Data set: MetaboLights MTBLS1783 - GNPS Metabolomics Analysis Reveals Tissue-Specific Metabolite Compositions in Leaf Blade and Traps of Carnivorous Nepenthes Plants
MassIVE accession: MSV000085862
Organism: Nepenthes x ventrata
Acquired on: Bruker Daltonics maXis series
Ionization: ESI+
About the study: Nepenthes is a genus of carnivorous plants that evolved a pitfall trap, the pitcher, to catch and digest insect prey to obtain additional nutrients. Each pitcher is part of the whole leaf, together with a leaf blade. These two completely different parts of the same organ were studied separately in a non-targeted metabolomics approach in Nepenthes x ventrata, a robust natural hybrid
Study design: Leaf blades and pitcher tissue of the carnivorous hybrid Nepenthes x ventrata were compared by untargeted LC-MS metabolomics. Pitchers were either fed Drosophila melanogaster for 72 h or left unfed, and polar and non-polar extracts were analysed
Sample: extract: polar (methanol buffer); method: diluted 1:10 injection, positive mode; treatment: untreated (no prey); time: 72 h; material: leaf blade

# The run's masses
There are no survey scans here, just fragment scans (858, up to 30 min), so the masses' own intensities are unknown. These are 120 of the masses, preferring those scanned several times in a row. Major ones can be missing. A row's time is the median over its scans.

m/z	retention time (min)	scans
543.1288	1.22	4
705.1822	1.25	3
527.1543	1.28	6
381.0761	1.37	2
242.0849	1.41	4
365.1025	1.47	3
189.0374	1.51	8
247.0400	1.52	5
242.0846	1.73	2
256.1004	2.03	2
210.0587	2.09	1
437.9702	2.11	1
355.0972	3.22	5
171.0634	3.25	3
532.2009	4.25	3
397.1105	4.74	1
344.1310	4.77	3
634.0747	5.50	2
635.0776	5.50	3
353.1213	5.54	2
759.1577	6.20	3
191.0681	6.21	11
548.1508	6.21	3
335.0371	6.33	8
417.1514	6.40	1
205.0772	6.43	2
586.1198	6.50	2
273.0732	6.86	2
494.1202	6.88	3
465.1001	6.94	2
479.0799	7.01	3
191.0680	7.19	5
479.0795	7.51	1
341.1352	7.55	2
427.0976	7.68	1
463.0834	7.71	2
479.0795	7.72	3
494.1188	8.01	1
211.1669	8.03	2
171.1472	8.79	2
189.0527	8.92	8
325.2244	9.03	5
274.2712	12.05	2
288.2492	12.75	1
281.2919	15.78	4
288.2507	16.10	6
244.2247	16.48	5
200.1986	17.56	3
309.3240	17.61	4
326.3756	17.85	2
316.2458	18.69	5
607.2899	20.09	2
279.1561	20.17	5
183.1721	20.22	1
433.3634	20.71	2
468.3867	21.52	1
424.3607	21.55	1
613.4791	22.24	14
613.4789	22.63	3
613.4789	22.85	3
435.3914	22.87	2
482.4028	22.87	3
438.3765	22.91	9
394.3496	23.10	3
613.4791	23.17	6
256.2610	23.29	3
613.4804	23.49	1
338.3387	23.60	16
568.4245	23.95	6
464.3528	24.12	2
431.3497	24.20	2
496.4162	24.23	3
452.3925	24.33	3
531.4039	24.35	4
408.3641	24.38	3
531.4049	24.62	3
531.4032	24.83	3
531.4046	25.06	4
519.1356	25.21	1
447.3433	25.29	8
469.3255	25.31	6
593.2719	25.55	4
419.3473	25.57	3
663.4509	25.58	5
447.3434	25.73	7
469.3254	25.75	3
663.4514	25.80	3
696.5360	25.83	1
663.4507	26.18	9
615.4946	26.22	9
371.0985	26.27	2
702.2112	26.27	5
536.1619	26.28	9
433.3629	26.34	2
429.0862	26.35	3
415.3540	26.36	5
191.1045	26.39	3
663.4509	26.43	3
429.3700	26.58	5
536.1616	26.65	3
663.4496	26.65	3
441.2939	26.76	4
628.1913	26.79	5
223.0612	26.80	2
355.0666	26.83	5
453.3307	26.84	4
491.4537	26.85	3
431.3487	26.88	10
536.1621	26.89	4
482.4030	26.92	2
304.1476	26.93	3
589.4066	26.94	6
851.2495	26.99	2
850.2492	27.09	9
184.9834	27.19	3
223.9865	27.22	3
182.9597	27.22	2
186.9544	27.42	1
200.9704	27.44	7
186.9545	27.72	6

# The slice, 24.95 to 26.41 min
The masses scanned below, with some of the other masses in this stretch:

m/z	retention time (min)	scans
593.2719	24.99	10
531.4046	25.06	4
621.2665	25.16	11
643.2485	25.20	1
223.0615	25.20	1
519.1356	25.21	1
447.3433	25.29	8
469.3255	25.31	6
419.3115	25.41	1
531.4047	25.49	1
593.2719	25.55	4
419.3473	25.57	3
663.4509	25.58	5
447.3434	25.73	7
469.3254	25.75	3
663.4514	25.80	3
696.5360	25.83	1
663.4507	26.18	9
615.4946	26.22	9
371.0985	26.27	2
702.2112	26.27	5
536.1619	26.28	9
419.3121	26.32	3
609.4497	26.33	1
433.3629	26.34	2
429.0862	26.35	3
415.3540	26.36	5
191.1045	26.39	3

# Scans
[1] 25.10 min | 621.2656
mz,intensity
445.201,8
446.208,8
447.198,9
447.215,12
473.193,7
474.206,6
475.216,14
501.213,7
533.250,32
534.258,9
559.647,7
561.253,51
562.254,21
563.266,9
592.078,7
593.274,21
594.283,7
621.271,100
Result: Ion formula probably C33H42NaO10+. A better scan would help confirm this. Estimated probability 0.77.
Annotated peaks:
621.271 = C33H42NaO10+ (precursor)
593.274 = C32H42NaO9+ loss of CO
563.266 = C33H39O8+
501.213 = C27H33O9+
473.193 = C27H30NaO6+

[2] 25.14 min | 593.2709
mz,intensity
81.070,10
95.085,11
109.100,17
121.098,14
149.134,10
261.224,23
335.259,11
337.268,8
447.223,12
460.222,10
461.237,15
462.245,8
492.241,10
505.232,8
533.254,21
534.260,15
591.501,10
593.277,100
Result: Losses from the precursor: C2H4O2 to 533.254. Low-mass fragments fit 95.085 C7H11+, 81.070 C6H9+.

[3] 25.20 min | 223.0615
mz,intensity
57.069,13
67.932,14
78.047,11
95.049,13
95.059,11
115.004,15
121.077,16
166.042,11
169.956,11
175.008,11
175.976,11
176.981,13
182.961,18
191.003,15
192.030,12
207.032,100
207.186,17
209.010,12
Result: Low-mass fragments fit 57.069 C4H9+.

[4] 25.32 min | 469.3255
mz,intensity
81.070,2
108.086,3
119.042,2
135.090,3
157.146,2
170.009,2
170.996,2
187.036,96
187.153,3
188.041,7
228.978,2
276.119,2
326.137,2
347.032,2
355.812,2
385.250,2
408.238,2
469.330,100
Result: Ion formula probably C28H46NaO4+. Another ion of the same compound would help confirm this. Estimated probability 0.89.
Annotated peaks:
469.330 = C28H46NaO4+ (precursor)
187.036 = C9H8NaO3+

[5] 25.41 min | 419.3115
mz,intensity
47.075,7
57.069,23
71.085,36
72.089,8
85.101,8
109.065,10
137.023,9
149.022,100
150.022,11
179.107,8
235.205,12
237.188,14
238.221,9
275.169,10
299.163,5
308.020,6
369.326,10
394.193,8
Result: Likely formula C26H42O4 ([M+H]+, ion C26H43O4+). Estimated probability 0.93.
Annotated peaks:
235.205 = C16H27O+
179.107 = C11H15O2+
149.022 = C8H5O3+
137.023 = C7H5O3+
109.065 = C7H9O+
85.101 = C6H13+
71.085 = C5H11+
57.069 = C4H9+

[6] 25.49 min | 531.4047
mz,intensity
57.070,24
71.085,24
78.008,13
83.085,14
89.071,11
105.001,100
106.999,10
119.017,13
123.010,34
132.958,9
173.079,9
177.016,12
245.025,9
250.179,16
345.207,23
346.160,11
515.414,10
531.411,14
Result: Likely formula C30H58O5S ([M+H]+, ion C30H59O5S+). Estimated probability 0.92.
Annotated peaks:
531.411 = C30H59O5S+ (precursor)
345.207 = C18H33O4S+
132.958 = C3HO4S+
123.010 = C3H7O3S+
119.017 = C4H7O2S+
105.001 = C3H5O2S+
83.085 = C6H11+
71.085 = C5H11+
57.070 = C4H9+

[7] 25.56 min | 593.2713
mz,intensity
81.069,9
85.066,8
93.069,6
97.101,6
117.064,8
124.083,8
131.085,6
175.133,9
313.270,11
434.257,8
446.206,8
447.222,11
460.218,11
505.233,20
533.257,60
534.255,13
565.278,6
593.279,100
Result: Low-mass fragments fit 131.085 C10H11+, 97.101 C7H13+, 85.066 C5H9O+.

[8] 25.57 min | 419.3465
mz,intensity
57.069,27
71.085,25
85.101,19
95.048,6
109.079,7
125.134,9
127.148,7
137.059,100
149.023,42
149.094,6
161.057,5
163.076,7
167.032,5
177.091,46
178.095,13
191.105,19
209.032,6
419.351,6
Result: Likely formula C27H46O3 ([M+H]+, ion C27H47O3+). Estimated probability 0.85.
Ranked candidates for C27H46O3 [M+H]+:
10% Cc1cc(O)cc2c1OC(C)(CCCC(C)CCCC(C)CCCC(C)CO)CC2
90% none of these
Annotated peaks:
419.351 = C27H47O3+ (precursor)
191.105 = C12H15O2+
177.091 = C11H13O2+
163.076 = C10H11O2+
137.059 = C8H9O2+
127.148 = C9H19+
95.048 = C6H7O+
85.101 = C6H13+
71.085 = C5H11+
57.069 = C4H9+

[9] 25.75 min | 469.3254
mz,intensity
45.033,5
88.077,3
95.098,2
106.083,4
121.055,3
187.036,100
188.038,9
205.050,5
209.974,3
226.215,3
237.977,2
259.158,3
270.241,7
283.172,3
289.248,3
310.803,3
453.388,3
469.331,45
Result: Ion formula probably C28H46NaO4+. Another ion of the same compound would help confirm this. Estimated probability 0.88.
Annotated peaks:
469.331 = C28H46NaO4+ (precursor)
187.036 = C9H8NaO3+
45.033 = C2H5O+

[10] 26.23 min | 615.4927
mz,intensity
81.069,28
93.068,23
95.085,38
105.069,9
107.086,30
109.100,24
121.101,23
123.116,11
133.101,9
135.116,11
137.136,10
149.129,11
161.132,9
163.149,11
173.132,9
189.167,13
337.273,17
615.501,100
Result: Ion formula probably C39H67O5+.
Annotated peaks:
615.501 = C39H67O5+ (precursor)
337.273 = C21H37O3+
173.132 = C13H17+
163.149 = C12H19+
161.132 = C12H17+
135.116 = C10H15+
133.101 = C10H13+
123.116 = C9H15+
121.101 = C9H13+
109.100 = C8H13+
107.086 = C8H11+
105.069 = C8H9+
95.085 = C7H11+
93.068 = C7H9+
81.069 = C6H9+

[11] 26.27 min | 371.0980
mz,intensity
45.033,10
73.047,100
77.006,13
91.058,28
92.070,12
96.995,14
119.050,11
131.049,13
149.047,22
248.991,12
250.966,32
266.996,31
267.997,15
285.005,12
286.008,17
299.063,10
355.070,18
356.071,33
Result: Low-mass fragments fit 92.070 C3H10NO2+, 45.033 C2H5O+.

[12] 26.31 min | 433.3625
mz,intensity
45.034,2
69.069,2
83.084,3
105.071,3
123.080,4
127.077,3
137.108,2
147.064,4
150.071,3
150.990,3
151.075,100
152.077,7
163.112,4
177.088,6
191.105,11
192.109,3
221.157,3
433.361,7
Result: Candidate ion formulas, none certain: C23H49N2O5+ 0.14.

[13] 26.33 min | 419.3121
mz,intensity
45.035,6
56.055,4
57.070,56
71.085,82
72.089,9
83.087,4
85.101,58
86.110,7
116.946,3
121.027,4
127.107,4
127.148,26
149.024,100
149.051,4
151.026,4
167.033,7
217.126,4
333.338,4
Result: Likely formula C26H42O4 ([M+H]+, ion C26H43O4+). Estimated probability 0.94.
Annotated peaks:
167.033 = C8H7O4+
149.024 = C8H5O3+
127.148 = C9H19+
121.027 = C7H5O2+
85.101 = C6H13+
71.085 = C5H11+
57.070 = C4H9+

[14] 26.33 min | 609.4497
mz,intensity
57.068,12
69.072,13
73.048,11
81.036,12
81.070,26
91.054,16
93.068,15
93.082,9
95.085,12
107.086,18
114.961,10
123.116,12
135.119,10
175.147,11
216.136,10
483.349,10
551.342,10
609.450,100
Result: Low-mass fragments fit 123.116 C9H15+, 107.086 C8H11+, 91.054 C7H7+, 81.070 C6H9+. Possible markers: 91.054 (benzyl or tropylium).

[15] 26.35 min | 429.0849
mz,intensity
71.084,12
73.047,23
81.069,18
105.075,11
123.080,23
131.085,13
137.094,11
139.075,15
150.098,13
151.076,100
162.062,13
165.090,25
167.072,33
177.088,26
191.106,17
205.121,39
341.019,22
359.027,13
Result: Likely siloxane background ion. A better scan would help confirm this. Estimated probability 0.93.

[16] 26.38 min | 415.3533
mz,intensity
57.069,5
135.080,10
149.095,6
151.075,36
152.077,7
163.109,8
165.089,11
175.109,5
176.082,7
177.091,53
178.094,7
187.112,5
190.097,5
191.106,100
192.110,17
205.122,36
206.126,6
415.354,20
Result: Ion formula probably C28H47O2+. Estimated probability 0.55.
Ranked candidates for C28H46O2 [M+H]+:
10% CC(=CCC1=CC(=O)C(C)=C(C)C1=O)CCCC(C)CCCC(C)CCCC(C)C
8% CC(C)=CCCC(C)CCCC(C)CCCC1(C)CCc2cc(O)c(C)c(C)c2O1
82% none of these
Annotated peaks:
415.354 = C28H47O2+ (precursor)
205.122 = C13H17O2+
191.106 = C12H15O2+
187.112 = C13H15O+
177.091 = C11H13O2+
151.075 = C9H11O2+
149.095 = C10H13O+
135.080 = C9H11O+
57.069 = C4H9+

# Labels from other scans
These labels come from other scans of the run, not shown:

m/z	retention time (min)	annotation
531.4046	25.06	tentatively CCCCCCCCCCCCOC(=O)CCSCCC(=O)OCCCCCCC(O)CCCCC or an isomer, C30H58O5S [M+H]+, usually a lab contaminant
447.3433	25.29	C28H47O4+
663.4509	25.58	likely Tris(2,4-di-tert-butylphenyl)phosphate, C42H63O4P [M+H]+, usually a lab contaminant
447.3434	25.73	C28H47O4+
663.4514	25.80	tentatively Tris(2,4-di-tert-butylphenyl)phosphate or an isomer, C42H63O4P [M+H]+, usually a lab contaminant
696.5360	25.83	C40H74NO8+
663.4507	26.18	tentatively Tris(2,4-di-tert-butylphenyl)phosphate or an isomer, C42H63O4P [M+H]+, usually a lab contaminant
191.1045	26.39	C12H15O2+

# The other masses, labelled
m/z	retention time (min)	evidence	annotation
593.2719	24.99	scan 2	not assigned
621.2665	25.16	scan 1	tentatively C33H42NaO10+
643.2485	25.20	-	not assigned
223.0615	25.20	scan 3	not assigned
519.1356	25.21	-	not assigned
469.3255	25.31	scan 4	tentatively C28H46NaO4+
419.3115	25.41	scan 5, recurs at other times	probably C26H42O4 [M+H]+ (perhaps background, or a peak's tail)
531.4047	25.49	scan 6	probably C30H58O5S [M+H]+
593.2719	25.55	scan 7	not assigned
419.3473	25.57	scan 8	probably C27H46O3 [M+H]+
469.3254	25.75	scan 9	tentatively C28H46NaO4+
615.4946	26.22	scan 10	tentatively C39H67O5+
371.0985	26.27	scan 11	not assigned
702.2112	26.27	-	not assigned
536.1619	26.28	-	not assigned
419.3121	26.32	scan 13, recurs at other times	probably C26H42O4 [M+H]+ (perhaps background, or a peak's tail)
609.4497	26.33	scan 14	not assigned
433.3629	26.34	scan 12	not assigned
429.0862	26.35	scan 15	probably a siloxane background ion
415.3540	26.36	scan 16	tentatively C28H47O2+